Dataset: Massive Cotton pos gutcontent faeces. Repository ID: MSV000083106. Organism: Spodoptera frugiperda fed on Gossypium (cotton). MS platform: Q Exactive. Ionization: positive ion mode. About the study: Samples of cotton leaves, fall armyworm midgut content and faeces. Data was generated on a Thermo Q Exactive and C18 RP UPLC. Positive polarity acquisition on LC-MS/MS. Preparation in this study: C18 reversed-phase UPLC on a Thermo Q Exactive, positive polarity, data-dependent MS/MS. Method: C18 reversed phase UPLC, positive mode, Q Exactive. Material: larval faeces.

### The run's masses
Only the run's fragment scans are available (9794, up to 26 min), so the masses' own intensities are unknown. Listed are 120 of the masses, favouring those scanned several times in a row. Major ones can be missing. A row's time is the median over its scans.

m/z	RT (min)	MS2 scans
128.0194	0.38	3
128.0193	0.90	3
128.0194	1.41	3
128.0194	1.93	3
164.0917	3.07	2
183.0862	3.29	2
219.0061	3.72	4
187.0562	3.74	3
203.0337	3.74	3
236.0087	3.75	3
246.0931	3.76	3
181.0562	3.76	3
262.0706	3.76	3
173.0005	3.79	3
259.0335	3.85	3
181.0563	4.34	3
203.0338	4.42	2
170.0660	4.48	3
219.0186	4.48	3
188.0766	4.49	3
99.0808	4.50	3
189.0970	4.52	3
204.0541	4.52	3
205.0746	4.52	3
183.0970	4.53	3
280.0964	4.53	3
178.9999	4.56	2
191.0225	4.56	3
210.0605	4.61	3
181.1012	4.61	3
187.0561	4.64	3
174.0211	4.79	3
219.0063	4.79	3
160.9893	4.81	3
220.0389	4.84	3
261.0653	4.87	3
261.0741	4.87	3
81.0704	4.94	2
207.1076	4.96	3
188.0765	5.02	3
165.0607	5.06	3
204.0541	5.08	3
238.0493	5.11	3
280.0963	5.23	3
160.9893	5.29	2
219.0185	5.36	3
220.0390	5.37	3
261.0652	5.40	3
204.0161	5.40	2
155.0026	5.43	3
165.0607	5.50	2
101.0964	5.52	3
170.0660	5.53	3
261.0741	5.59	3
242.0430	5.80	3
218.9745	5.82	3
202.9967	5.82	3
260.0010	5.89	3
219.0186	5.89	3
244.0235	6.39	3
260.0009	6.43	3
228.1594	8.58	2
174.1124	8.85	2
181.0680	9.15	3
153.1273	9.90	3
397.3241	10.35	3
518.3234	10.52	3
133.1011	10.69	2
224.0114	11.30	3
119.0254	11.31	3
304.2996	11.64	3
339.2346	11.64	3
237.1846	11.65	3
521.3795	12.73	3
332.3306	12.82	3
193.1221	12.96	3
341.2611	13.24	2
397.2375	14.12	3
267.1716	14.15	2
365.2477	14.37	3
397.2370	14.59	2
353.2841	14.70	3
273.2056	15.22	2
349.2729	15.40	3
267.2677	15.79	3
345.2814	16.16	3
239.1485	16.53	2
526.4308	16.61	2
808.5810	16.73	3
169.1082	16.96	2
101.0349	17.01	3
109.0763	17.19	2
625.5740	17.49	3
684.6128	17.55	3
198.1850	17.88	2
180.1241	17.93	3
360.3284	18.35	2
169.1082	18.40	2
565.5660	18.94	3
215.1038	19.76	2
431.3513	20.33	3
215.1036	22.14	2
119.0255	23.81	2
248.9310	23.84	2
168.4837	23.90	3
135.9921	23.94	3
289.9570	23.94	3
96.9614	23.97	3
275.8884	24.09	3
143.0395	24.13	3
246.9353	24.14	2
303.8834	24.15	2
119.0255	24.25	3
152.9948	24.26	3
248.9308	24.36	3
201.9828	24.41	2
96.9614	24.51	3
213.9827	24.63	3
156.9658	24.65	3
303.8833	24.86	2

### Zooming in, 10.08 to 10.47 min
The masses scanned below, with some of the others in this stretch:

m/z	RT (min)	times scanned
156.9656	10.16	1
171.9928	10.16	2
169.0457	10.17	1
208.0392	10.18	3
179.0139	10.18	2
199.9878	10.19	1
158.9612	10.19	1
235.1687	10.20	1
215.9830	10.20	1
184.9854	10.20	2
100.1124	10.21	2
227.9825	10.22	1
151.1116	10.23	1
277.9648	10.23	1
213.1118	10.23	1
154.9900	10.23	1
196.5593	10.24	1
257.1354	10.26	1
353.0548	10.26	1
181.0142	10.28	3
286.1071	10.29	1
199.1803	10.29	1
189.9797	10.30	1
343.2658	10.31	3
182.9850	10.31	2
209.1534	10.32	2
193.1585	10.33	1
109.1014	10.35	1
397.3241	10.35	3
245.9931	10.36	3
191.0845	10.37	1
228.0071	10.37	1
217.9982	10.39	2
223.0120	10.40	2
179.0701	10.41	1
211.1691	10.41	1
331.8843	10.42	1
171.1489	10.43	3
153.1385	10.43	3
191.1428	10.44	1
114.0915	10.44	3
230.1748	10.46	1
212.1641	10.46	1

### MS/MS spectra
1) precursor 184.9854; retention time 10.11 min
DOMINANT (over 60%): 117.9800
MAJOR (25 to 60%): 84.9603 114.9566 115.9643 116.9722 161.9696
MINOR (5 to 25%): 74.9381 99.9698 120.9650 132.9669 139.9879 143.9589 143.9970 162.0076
Likely inorganic or metal-containing ion.

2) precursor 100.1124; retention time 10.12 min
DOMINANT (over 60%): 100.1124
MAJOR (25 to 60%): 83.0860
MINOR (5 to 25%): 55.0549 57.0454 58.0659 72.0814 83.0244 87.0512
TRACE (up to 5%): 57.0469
Precursor loses NH3 to 83.0860, C2H4 to 72.0814, C3H6 to 58.0659, C2H7N to 55.0549. Likely formula C6H13N ([M+H]+, ion C6H14N+). Class: Organonitrogen compounds.
Possible structures for C6H13N [M+H]+ (probability): Cyclohexylamine, NC1CCCCC1 39% | other 61%

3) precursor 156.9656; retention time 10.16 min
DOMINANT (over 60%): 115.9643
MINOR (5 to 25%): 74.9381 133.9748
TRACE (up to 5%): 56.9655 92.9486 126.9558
Likely inorganic or metal-containing ion.

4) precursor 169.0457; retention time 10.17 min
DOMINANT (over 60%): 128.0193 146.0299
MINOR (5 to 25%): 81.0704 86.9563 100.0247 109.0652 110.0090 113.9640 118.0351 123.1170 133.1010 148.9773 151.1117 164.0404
No annotation.

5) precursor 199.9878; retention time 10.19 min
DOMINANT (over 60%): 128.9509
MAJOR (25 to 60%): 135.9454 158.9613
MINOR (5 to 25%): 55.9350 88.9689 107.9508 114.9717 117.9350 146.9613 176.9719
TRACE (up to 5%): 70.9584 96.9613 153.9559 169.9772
Likely inorganic or metal-containing ion.

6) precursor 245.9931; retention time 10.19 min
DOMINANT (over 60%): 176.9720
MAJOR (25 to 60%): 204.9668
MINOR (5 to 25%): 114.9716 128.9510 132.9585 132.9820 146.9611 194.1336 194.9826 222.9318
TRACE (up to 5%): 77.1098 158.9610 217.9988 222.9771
Likely inorganic or metal-containing ion.

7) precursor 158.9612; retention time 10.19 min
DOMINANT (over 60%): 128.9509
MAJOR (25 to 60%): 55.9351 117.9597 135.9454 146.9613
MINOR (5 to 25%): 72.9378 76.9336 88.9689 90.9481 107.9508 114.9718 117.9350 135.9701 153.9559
Likely inorganic or metal-containing ion.

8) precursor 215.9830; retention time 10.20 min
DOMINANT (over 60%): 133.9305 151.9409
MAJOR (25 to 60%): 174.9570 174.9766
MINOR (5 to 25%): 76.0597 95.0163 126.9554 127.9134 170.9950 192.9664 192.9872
Likely inorganic or metal-containing ion.

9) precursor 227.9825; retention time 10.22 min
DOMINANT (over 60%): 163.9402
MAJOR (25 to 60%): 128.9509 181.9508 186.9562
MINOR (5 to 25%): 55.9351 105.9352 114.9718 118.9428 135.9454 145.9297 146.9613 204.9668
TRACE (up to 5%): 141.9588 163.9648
Likely inorganic or metal-containing ion.

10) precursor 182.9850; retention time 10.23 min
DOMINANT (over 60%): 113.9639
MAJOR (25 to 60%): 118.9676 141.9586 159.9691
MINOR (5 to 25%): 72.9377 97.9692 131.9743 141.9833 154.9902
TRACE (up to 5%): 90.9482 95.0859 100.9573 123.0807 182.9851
Reads as iron adduct ion (FeC5H7N2O2+).

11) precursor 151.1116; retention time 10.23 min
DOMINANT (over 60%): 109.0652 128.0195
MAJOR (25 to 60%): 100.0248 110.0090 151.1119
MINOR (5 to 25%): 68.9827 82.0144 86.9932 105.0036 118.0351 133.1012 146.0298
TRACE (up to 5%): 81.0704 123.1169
Precursor loses C3H6 to 109.0652. Likely formula C10H14O ([M+H]+, ion C10H15O+). Much of the strong signal is not assigned to this ion.

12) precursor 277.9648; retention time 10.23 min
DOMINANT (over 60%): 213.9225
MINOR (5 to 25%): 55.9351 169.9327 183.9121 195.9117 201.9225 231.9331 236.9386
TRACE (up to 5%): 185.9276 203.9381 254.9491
Likely inorganic or metal-containing ion.

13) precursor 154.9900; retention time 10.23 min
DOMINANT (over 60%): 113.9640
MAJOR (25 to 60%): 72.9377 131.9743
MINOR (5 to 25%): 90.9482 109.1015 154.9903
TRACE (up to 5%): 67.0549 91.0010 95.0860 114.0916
Likely inorganic or metal-containing ion.

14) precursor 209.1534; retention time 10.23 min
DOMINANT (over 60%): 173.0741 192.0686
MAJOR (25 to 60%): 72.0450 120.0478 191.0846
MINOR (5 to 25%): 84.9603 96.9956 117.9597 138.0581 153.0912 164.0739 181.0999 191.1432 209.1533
The ion is C13H21O2+. A better scan would help confirm this. Much of the strong signal is not assigned to this ion.

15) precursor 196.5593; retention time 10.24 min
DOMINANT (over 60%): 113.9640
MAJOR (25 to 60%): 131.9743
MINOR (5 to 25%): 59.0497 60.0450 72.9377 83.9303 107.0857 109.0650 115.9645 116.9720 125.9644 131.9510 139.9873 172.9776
Likely inorganic or metal-containing ion.

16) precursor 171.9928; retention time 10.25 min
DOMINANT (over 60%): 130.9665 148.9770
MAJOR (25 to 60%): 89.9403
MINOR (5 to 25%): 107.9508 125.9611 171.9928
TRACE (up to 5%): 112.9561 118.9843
Likely inorganic or metal-containing ion.

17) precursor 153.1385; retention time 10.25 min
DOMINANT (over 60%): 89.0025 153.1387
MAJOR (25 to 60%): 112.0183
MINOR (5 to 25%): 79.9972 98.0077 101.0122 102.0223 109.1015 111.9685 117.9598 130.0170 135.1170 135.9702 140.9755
The ion is C9H17N2+. This ion alone may not settle the call. Much of the strong signal is not assigned to this ion.

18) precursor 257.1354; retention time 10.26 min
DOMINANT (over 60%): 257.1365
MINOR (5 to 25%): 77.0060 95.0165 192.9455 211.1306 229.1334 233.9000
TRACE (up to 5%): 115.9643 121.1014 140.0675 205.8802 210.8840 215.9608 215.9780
Precursor loses CH2O2 to 211.1306. Fragments with one fitting formula: 121.1014 C9H13+.

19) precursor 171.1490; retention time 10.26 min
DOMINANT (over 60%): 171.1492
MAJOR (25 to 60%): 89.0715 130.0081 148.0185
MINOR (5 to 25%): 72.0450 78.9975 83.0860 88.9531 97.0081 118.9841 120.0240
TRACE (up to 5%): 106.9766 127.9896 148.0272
Tentatively 3-Cyclohexyl-1,1-dimethylurea, CN(C)C(=O)NC1CCCCC1 (C9H18N2O, [M+H]+).

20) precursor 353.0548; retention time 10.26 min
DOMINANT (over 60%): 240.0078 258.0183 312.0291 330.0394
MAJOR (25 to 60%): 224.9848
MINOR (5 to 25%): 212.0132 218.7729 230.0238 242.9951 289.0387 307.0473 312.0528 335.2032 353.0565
Reads as iron adduct ion (FeC14H19NO6+).

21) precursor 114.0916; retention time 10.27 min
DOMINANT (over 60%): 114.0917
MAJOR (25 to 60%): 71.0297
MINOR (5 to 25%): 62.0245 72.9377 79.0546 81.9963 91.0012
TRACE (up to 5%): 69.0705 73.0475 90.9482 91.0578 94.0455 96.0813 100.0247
Precursor loses H2O to 96.0813, H2O + NH3 to 79.0546. Tentative composition C6H12NO+.

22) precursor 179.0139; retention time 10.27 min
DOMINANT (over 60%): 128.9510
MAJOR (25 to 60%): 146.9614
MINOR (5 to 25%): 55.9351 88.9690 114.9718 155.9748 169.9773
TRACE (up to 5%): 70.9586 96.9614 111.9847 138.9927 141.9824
Likely inorganic or metal-containing ion.

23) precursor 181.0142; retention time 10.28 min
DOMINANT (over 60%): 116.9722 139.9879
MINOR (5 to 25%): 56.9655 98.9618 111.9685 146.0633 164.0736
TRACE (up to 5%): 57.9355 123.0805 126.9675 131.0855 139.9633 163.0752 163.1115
Likely inorganic or metal-containing ion.

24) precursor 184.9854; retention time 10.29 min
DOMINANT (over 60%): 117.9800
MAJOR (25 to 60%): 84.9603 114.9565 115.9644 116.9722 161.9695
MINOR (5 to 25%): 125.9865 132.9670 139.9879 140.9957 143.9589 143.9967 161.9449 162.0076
Likely inorganic or metal-containing ion.

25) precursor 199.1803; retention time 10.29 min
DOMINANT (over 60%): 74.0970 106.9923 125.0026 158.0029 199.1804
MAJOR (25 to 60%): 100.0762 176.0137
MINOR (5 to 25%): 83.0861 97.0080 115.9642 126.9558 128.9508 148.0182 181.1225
Tentative composition C11H23N2O+. Much of the strong signal is not assigned to this ion.

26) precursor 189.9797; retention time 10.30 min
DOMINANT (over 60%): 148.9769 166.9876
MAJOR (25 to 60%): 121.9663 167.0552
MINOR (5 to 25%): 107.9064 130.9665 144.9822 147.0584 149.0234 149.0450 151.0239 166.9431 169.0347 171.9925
Likely inorganic or metal-containing ion.

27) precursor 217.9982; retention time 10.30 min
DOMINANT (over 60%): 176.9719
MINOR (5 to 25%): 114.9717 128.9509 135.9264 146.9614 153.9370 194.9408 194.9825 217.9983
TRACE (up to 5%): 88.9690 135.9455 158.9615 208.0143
Likely inorganic or metal-containing ion.

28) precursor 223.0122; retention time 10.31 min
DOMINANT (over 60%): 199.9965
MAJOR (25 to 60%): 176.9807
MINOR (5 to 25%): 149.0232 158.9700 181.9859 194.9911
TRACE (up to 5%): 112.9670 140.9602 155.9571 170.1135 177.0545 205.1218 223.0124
Likely metal adduct ion.

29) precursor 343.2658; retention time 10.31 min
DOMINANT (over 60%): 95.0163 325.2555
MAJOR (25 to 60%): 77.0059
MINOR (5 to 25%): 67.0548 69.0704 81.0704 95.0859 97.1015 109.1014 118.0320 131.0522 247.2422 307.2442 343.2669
Precursor loses H2O to 325.2555. Likely formula C20H38O2S ([M+H]+, ion C20H39O2S+).
Possible structures for C20H38O2S [M+H]+ (probability): CCCCCC=CCC=CCCCCCCCCS(=O)CCO (in silico) 18% | other 82%

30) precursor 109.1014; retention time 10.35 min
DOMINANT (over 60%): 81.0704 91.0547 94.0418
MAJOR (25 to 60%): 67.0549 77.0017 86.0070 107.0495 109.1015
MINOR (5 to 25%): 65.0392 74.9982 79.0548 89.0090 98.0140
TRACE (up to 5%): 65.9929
Precursor loses C2H4 to 81.0704, C3H6 to 67.0549. The ion is C8H13+.

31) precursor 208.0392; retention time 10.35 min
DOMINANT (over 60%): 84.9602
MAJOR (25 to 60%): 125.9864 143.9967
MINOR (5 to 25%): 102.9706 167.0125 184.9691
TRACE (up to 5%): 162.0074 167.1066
Reads as calcium adduct ion (CaC7H10N3O2+).

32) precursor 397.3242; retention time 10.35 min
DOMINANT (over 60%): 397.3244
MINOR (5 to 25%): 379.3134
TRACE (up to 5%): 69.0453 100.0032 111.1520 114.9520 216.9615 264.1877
Fragments with one fitting formula: 100.0032 C3H2NO3+, 69.0453 C3H5N2+.

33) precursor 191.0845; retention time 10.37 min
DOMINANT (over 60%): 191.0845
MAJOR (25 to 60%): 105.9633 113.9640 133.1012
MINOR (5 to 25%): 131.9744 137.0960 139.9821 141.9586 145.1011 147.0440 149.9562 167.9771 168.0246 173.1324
Unassigned.

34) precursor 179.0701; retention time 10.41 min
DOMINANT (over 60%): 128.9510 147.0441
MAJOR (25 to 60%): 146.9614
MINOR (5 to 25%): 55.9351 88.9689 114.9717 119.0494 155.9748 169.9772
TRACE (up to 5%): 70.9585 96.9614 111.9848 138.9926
Precursor loses CH4O to 147.0441. The ion is C10H11O3+. Much of the strong signal is not assigned to this ion.

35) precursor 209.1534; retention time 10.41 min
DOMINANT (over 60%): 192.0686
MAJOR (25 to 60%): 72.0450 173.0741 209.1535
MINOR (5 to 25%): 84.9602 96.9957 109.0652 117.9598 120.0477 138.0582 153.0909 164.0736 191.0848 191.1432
Precursor loses H2O to 191.1432. The ion is C13H21O2+. A better scan would help confirm this. Much of the strong signal is not assigned to this ion.

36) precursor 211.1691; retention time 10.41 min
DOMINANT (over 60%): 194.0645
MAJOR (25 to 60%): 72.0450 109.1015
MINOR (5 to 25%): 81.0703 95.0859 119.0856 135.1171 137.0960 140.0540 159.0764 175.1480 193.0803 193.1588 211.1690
Precursor loses H2O to 193.1588, 2 H2O to 175.1480. Likely formula C13H22O2 ([M+H]+, ion C13H23O2+). Much of the strong signal is not assigned to this ion.

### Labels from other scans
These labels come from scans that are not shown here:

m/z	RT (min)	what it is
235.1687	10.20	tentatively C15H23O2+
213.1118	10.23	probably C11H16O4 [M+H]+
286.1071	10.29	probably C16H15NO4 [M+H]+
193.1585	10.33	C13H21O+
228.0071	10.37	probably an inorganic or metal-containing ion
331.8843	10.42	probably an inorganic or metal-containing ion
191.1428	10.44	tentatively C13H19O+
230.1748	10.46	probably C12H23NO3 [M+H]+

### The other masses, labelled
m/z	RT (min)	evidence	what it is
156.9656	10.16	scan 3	probably an inorganic or metal-containing ion
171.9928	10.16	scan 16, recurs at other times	probably an inorganic or metal-containing ion (perhaps background, or a peak's tail)
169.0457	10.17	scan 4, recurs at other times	not assigned (perhaps background, or a peak's tail)
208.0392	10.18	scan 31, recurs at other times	probably a calcium adduct ion (perhaps background, or a peak's tail)
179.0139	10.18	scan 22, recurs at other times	probably an inorganic or metal-containing ion (perhaps background, or a peak's tail)
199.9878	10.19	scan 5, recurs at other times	probably an inorganic or metal-containing ion (perhaps background, or a peak's tail)
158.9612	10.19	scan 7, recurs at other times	probably an inorganic or metal-containing ion (perhaps background, or a peak's tail)
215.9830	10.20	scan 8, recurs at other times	probably an inorganic or metal-containing ion (perhaps background, or a peak's tail)
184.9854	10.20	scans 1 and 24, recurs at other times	probably an inorganic or metal-containing ion (perhaps background, or a peak's tail)
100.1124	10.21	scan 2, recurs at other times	probably C6H13N [M+H]+ (perhaps background, or a peak's tail)
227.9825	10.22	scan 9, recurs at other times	probably an inorganic or metal-containing ion (perhaps background, or a peak's tail)
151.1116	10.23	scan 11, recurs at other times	probably C10H14O [M+H]+ (the spectrum may be mixed) (perhaps background, or a peak's tail)
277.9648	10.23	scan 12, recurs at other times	probably an inorganic or metal-containing ion (perhaps background, or a peak's tail)
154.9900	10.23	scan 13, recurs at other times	probably an inorganic or metal-containing ion (perhaps background, or a peak's tail)
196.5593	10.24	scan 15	probably an inorganic or metal-containing ion
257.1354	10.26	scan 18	not assigned
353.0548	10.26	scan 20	probably an iron adduct ion
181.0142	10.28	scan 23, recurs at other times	probably an inorganic or metal-containing ion (perhaps background, or a peak's tail)
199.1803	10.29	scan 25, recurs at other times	tentatively C11H23N2O+ (the spectrum may be mixed) (perhaps background, or a peak's tail)
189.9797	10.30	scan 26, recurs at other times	probably an inorganic or metal-containing ion (perhaps background, or a peak's tail)
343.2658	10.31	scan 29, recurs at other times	probably C20H38O2S [M+H]+ (perhaps background, or a peak's tail)
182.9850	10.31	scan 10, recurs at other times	probably an iron adduct ion (perhaps background, or a peak's tail)
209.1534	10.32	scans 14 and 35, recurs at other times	probably C13H21O2+ (the spectrum may be mixed) (perhaps background, or a peak's tail)
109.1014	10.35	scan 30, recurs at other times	probably C8H13+ (perhaps background, or a peak's tail)
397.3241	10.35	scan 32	not assigned
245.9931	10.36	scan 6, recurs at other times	probably an inorganic or metal-containing ion (perhaps background, or a peak's tail)
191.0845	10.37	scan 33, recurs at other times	not assigned (perhaps background, or a peak's tail)
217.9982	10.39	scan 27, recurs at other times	probably an inorganic or metal-containing ion (perhaps background, or a peak's tail)
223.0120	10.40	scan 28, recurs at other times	probably a metal adduct ion (perhaps background, or a peak's tail)
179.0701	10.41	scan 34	probably C10H11O3+ (the spectrum may be mixed)
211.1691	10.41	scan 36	probably C13H22O2 [M+H]+ (the spectrum may be mixed)
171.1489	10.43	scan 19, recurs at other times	tentatively 3-Cyclohexyl-1,1-dimethylurea, C9H18N2O [M+H]+ (perhaps background, or a peak's tail)
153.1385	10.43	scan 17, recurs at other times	probably C9H17N2+ (the spectrum may be mixed) (perhaps background, or a peak's tail)
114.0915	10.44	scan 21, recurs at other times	tentatively C6H12NO+ (perhaps background, or a peak's tail)
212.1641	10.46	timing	probably [M+H-H2O]+ of the molecule that gives 230.1748 (C12H23NO3)

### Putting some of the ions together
- At 10.46 min, 2 masses probably come from one molecule, C12H23NO3: 230.1748 [M+H]+ and 212.1641 [M+H-H2O]+.